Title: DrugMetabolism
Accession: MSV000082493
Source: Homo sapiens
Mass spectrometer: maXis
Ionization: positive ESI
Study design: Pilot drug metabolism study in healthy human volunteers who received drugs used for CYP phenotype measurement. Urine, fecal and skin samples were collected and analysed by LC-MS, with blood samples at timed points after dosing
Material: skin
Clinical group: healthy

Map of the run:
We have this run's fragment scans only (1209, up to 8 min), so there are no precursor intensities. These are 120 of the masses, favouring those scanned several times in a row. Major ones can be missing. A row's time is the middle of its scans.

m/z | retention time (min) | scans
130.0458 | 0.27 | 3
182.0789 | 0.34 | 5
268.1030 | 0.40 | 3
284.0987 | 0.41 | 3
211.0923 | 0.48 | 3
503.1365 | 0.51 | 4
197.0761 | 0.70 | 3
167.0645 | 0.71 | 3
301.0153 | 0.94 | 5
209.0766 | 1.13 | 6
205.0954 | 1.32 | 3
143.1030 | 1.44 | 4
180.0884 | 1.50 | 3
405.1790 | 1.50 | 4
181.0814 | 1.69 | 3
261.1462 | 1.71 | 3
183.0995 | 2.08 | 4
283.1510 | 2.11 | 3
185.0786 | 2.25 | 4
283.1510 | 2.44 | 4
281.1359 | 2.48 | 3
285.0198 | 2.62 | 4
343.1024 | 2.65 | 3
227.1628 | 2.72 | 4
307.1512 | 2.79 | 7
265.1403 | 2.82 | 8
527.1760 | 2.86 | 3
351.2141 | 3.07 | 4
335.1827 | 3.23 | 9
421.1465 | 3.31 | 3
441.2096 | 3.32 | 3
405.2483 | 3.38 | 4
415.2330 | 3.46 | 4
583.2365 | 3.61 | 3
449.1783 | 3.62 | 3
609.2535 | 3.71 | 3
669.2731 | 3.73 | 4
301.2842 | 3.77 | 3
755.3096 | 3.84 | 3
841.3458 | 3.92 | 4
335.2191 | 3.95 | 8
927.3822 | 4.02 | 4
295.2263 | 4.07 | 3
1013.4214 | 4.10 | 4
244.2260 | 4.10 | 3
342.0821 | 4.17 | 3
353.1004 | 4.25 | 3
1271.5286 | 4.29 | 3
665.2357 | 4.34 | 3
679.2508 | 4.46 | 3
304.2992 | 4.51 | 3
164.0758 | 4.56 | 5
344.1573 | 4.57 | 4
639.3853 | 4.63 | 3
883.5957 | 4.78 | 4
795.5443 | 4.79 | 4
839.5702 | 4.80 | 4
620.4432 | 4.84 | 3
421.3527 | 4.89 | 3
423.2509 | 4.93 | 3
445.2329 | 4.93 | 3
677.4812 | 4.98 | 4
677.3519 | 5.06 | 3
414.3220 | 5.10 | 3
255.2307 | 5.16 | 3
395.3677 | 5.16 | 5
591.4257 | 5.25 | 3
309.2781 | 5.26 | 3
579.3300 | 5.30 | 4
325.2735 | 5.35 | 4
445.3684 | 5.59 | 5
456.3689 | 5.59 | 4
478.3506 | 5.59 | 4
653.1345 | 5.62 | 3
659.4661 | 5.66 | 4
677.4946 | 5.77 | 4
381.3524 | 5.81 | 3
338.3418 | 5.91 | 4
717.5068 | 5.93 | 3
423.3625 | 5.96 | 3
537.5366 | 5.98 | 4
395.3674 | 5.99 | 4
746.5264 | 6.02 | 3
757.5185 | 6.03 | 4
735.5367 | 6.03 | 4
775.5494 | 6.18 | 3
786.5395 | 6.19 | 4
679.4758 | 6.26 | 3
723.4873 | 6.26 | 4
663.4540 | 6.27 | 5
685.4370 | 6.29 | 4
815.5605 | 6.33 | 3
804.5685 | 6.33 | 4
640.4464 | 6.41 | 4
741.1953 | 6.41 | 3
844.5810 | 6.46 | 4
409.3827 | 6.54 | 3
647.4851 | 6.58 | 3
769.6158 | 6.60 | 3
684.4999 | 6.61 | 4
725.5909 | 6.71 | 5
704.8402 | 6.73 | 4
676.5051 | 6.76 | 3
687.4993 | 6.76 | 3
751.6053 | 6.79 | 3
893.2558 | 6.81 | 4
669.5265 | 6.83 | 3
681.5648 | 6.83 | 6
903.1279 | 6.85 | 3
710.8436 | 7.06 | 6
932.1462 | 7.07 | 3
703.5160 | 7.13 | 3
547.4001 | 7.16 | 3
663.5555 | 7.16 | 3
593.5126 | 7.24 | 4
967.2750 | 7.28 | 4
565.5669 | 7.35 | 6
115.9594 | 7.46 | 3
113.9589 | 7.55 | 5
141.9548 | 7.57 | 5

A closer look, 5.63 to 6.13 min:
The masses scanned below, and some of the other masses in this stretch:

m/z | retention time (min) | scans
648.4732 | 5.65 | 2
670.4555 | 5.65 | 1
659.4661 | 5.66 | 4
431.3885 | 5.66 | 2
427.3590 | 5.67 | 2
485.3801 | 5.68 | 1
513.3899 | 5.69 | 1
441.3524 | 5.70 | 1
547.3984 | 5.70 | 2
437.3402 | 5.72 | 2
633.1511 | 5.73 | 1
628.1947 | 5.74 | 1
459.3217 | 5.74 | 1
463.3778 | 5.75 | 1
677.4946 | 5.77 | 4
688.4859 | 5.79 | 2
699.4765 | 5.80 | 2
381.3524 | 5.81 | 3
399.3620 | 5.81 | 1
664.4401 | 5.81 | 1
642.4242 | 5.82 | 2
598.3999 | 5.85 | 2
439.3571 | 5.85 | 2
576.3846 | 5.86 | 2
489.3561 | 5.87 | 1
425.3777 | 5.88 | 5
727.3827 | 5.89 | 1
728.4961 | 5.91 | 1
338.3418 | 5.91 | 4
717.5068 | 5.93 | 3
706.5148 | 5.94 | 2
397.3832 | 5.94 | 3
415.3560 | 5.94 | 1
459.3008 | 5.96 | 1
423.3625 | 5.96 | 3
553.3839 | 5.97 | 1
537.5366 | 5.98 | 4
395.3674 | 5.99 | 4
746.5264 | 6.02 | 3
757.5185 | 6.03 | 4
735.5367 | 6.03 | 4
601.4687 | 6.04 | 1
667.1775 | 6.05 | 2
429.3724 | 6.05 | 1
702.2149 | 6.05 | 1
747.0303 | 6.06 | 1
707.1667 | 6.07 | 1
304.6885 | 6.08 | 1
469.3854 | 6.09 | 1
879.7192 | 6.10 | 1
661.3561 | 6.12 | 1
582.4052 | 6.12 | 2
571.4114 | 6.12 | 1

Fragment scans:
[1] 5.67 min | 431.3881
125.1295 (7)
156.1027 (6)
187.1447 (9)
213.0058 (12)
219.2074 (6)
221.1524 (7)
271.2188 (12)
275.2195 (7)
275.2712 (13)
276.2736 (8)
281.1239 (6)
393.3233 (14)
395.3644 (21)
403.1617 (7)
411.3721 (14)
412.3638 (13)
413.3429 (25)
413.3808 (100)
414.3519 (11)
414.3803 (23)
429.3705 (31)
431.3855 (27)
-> Best ion formula, uncertain: C29H51O2+. This scan alone may not settle the call.

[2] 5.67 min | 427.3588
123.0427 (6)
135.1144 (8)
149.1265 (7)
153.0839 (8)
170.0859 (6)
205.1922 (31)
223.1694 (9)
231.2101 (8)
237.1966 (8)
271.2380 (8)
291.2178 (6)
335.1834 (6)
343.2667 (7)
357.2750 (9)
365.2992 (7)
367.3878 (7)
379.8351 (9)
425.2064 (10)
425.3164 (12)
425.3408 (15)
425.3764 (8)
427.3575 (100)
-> Best ion formula, uncertain: C29H47O2+. This scan alone may not settle the call.

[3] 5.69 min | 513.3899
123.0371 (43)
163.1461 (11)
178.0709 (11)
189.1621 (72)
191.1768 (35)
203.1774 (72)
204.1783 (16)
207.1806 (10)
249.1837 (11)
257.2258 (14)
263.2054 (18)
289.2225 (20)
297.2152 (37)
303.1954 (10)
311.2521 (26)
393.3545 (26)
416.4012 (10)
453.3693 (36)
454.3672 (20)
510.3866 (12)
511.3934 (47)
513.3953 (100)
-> Composition C33H53O4+; not identified further. This scan alone may not settle the call.

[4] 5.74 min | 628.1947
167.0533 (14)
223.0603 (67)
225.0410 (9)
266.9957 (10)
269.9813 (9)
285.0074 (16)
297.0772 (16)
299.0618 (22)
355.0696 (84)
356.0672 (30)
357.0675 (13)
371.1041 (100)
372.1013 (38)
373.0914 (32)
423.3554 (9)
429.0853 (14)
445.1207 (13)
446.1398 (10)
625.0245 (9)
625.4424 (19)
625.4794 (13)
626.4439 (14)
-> Likely siloxane background ion.

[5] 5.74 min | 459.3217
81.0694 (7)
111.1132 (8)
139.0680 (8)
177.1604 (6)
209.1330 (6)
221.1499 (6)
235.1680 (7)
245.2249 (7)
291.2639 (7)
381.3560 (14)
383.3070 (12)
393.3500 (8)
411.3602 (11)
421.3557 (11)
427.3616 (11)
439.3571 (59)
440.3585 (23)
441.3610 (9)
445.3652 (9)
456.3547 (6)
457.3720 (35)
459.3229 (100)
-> Best ion formula, uncertain: C30H44NaO2+. Another ion of the same compound would help confirm this. Much of the strong signal is not assigned to this ion.

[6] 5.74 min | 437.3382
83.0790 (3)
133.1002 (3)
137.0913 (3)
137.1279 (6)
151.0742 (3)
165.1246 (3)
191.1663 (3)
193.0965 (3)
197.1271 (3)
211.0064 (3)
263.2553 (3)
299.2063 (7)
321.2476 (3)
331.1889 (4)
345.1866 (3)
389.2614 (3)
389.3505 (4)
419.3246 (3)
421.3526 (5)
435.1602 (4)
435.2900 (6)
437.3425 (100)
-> Best ion formula, uncertain: C30H45O2+. This scan alone may not settle the call.

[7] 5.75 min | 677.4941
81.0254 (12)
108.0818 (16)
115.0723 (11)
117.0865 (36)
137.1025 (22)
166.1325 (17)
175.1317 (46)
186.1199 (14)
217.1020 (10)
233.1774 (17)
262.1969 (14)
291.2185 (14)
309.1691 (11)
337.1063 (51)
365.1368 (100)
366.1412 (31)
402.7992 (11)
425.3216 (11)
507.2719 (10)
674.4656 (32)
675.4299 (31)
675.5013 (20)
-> By mass alone: 108.0818 C7H10N+. No confident formula. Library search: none.

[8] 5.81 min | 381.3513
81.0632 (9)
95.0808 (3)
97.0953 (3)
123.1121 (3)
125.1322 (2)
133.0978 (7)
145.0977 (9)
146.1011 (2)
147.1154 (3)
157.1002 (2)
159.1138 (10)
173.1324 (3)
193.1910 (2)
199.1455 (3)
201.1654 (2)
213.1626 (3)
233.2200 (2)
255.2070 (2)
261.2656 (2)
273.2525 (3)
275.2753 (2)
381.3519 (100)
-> Best ion formula, uncertain: C28H45+.

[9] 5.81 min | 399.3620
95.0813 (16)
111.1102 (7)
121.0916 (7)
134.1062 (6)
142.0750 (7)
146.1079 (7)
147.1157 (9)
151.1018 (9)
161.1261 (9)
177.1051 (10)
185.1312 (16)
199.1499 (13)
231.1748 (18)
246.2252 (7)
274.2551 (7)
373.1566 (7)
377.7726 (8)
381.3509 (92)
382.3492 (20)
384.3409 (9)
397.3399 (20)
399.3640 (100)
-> Best ion formula, uncertain: C28H47O+.
Peak assignments: 147.1157: C11H15+ | 185.1312: C14H17+ | 231.1748: C16H23O+ | 381.3509: C28H45+ (H2O lost) | 399.3640: C28H47O+ (precursor)
Structure candidates for C28H46O [M+H]+, most likely first: Dihydrotachysterol, CC1CCC(O)CC1=CC=C1CCCC2(C)C1CCC2C(C)C=CC(C)C(C)C 0.33 | fecosterol, C=C(CCC(C)C1CCC2C3=C(CCC21C)C1(C)CCC(O)CC1CC3)C(C)C 0.07 | episterol, C=C(CCC(C)C1CCC2C3=CCC4CC(O)CCC4(C)C3CCC21C)C(C)C 0.06 | CC(C)=CCCC(C)C1CCC2C3=C(CCC21C)C1(C)C(O)CCC(C)C1CC3 0.03 | none of these 0.51

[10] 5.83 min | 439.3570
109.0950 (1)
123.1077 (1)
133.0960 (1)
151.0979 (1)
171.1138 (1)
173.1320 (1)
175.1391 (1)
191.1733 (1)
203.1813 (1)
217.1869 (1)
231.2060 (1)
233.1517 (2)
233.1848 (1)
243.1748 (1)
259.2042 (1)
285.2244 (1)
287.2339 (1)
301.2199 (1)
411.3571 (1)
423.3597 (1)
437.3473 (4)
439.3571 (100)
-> Best ion formula, uncertain: C30H47O2+. This scan alone may not settle the call.

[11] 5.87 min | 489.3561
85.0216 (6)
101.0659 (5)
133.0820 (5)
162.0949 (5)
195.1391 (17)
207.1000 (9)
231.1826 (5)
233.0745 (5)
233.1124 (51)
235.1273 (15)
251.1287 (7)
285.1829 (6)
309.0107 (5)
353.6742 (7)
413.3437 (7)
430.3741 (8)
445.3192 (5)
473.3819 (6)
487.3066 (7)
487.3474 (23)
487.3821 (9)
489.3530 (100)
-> Best ion formula, uncertain: C30H49O5+.

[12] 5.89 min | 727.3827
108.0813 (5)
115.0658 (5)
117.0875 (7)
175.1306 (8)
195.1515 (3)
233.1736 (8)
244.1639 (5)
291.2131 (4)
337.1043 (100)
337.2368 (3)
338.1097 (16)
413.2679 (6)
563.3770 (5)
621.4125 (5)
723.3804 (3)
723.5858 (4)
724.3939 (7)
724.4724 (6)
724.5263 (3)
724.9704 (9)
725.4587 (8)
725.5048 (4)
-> No confident formula. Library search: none.

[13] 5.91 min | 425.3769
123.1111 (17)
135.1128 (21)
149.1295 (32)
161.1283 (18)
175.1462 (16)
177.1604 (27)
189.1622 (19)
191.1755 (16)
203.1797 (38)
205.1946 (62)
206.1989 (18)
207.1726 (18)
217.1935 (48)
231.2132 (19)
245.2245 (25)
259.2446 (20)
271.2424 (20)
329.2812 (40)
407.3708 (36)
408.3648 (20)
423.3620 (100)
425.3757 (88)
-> Composition C30H49O+; not identified further.

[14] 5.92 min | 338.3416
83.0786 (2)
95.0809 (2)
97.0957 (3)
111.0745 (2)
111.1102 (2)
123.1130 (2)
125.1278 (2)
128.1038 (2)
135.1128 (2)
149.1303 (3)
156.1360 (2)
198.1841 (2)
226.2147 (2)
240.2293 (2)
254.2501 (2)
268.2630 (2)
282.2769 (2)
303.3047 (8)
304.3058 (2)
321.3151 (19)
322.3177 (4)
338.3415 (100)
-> Tentatively the lipid FA 22:1 amide (C22H43NO, [M+H]+).
Peak assignments: 149.1303: C11H17+ | 156.1360: C9H18NO+ | 198.1841: C12H24NO+ | 226.2147: C14H28NO+ | 240.2293: C15H30NO+ (C7H14 lost) | 268.2630: C17H34NO+ (C5H10 lost) | 282.2769: C18H36NO+ (C4H8 lost) | 303.3047: C22H39+ (H2O + NH3 lost) | 321.3151: C22H41O+ (NH3 lost) | 338.3415: C22H44NO+ (precursor)

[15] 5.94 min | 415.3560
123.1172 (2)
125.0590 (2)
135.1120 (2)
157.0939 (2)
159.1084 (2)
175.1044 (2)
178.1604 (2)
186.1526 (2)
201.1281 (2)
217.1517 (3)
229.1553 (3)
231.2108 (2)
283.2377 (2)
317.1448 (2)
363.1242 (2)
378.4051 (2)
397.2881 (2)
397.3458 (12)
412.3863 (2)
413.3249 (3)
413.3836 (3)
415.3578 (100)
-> Best ion formula, uncertain: C28H47O2+.

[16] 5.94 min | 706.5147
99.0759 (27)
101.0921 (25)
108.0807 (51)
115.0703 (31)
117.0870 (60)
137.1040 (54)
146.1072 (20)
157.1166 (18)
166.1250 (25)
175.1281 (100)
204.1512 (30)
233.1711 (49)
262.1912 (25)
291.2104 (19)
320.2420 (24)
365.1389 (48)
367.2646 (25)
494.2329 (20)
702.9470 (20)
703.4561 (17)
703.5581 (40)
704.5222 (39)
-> By mass alone: 108.0807 C7H10N+. No confident formula. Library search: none.

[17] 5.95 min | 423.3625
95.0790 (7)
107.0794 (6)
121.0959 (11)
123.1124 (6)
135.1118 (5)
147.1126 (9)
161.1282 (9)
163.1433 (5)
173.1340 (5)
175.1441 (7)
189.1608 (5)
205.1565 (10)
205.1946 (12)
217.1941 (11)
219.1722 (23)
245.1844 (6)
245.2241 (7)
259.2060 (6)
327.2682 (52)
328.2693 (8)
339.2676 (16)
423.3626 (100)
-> Likely formula C30H46O ([M+H]+, ion C30H47O+).
Peak assignments: 205.1565: C14H21O+ | 205.1946: C15H25+ | 217.1941: C16H25+ | 219.1722: C15H23O+ | 245.2241: C18H29+ | 259.2060: C18H27O+ | 327.2682: C23H35O+ (C7H12 lost) | 339.2676: C24H35O+ (C6H12 lost) | 423.3626: C30H47O+ (precursor)

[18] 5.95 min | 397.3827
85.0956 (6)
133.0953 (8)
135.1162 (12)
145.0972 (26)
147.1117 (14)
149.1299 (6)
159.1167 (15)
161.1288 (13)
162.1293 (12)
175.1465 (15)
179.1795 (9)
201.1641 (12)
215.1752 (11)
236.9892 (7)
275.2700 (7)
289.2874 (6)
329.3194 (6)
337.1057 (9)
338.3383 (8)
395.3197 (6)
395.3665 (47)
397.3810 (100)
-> Best ion formula, uncertain: C29H49+.

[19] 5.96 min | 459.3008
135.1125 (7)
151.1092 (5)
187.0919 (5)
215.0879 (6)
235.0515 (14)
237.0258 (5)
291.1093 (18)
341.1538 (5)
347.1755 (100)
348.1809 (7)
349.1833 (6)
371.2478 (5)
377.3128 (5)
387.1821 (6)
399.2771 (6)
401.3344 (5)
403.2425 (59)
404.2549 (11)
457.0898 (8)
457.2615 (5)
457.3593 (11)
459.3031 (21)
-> Best ion formula, uncertain: C28H40N2NaO2+.

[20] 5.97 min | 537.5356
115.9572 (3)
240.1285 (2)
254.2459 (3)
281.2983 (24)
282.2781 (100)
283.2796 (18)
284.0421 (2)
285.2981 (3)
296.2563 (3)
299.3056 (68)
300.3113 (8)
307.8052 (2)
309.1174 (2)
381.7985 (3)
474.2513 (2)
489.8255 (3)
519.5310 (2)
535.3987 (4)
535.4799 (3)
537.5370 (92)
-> Tentatively N-[2-(hexadecanoylamino)ethyl]hexadecanamide, CCCCCCCCCCCCCCCC(=O)NCCNC(=O)CCCCCCCCCCCCCCC or a related isomer (C34H68N2O2, [M+H]+). This scan alone may not settle the call.
Peak assignments: 282.2781: C18H36NO+ | 299.3056: C18H39N2O+ | 537.5370: C34H69N2O2+ (precursor)

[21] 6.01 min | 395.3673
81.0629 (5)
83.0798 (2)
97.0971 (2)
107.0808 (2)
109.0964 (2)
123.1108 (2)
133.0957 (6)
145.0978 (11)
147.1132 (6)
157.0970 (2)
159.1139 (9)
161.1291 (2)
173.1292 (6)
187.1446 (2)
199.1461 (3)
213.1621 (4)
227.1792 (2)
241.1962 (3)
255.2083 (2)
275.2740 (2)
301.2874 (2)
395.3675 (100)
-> Best ion formula, uncertain: C29H47+. This scan alone may not settle the call.

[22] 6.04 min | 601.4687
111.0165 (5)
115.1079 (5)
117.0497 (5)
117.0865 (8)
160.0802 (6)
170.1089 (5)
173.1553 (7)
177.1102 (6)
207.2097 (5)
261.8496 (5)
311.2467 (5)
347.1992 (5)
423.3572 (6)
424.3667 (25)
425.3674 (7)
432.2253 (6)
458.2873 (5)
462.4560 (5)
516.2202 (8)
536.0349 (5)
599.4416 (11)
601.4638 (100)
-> Composition C32H66NaO8+; not identified further. Another ion of the same compound would help confirm this.

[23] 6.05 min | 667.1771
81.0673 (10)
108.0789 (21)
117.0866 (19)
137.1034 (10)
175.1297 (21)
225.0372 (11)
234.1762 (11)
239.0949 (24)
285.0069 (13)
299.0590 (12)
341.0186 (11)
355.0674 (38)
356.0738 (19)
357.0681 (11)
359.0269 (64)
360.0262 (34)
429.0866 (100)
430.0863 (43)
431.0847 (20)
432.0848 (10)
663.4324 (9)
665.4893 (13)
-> Likely siloxane background ion.

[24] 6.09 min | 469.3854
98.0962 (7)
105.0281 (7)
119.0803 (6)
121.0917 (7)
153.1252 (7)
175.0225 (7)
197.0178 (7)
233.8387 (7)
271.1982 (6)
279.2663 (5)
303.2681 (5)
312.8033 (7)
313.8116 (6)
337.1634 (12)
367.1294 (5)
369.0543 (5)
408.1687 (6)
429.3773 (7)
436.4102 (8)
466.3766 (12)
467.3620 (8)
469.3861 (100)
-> Best ion formula, uncertain: C26H54NaO5+. Another ion of the same compound would help confirm this.

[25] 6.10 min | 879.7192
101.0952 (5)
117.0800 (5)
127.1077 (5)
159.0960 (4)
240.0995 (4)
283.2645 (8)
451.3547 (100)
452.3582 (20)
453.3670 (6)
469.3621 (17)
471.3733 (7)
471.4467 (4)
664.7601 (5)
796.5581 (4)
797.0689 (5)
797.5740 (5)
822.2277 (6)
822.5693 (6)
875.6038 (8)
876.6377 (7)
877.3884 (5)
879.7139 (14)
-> Best ion formula, uncertain: C58H96NaO4+. This scan alone may not settle the call.
Peak assignments: 101.0952: C6H13O+ | 283.2645: C18H35O2+ | 471.4467: C31H60NaO+ | 879.7139: C58H96NaO4+ (precursor)

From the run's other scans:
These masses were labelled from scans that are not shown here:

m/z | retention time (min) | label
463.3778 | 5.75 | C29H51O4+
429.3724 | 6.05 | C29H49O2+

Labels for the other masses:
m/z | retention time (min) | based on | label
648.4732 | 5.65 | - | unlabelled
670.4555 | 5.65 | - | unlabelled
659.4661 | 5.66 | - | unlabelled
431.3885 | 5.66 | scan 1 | tentatively C29H51O2+
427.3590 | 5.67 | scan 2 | tentatively C29H47O2+
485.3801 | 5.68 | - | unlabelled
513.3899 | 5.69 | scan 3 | probably C33H53O4+
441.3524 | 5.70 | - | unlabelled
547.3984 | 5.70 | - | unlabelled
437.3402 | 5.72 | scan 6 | tentatively C30H45O2+
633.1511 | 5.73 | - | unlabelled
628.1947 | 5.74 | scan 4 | probably a siloxane background ion
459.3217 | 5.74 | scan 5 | tentatively C30H44NaO2+ (the spectrum may be mixed)
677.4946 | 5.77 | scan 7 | unlabelled
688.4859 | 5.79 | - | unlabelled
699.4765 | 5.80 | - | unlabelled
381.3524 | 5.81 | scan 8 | tentatively C28H45+
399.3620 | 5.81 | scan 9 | tentatively C28H47O+
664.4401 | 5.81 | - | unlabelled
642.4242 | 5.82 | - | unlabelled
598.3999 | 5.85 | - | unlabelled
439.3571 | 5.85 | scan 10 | tentatively C30H47O2+
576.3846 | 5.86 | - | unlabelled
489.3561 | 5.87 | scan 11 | tentatively C30H49O5+
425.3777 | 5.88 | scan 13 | probably C30H49O+
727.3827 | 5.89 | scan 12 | unlabelled
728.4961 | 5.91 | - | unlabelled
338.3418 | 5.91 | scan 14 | tentatively FA 22:1 amide, C22H43NO [M+H]+, usually a lab contaminant
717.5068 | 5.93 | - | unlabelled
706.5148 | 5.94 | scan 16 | unlabelled
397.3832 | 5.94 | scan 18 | tentatively C29H49+
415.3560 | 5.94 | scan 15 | tentatively C28H47O2+
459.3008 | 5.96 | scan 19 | tentatively C28H40N2NaO2+
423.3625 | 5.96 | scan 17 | probably C30H46O [M+H]+
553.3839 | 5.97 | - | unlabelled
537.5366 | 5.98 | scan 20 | tentatively N-[2-(hexadecanoylamino)ethyl]hexadecanamide or an isomer, C34H68N2O2 [M+H]+, usually a lab contaminant
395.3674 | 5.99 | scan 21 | tentatively C29H47+
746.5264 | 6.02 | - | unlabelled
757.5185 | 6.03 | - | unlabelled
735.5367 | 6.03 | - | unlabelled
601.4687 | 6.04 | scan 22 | probably C32H66NaO8+
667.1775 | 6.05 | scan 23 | probably a siloxane background ion
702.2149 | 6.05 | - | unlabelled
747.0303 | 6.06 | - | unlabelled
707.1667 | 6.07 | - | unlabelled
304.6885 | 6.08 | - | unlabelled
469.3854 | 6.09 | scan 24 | tentatively C26H54NaO5+
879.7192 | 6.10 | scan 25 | tentatively C58H96NaO4+
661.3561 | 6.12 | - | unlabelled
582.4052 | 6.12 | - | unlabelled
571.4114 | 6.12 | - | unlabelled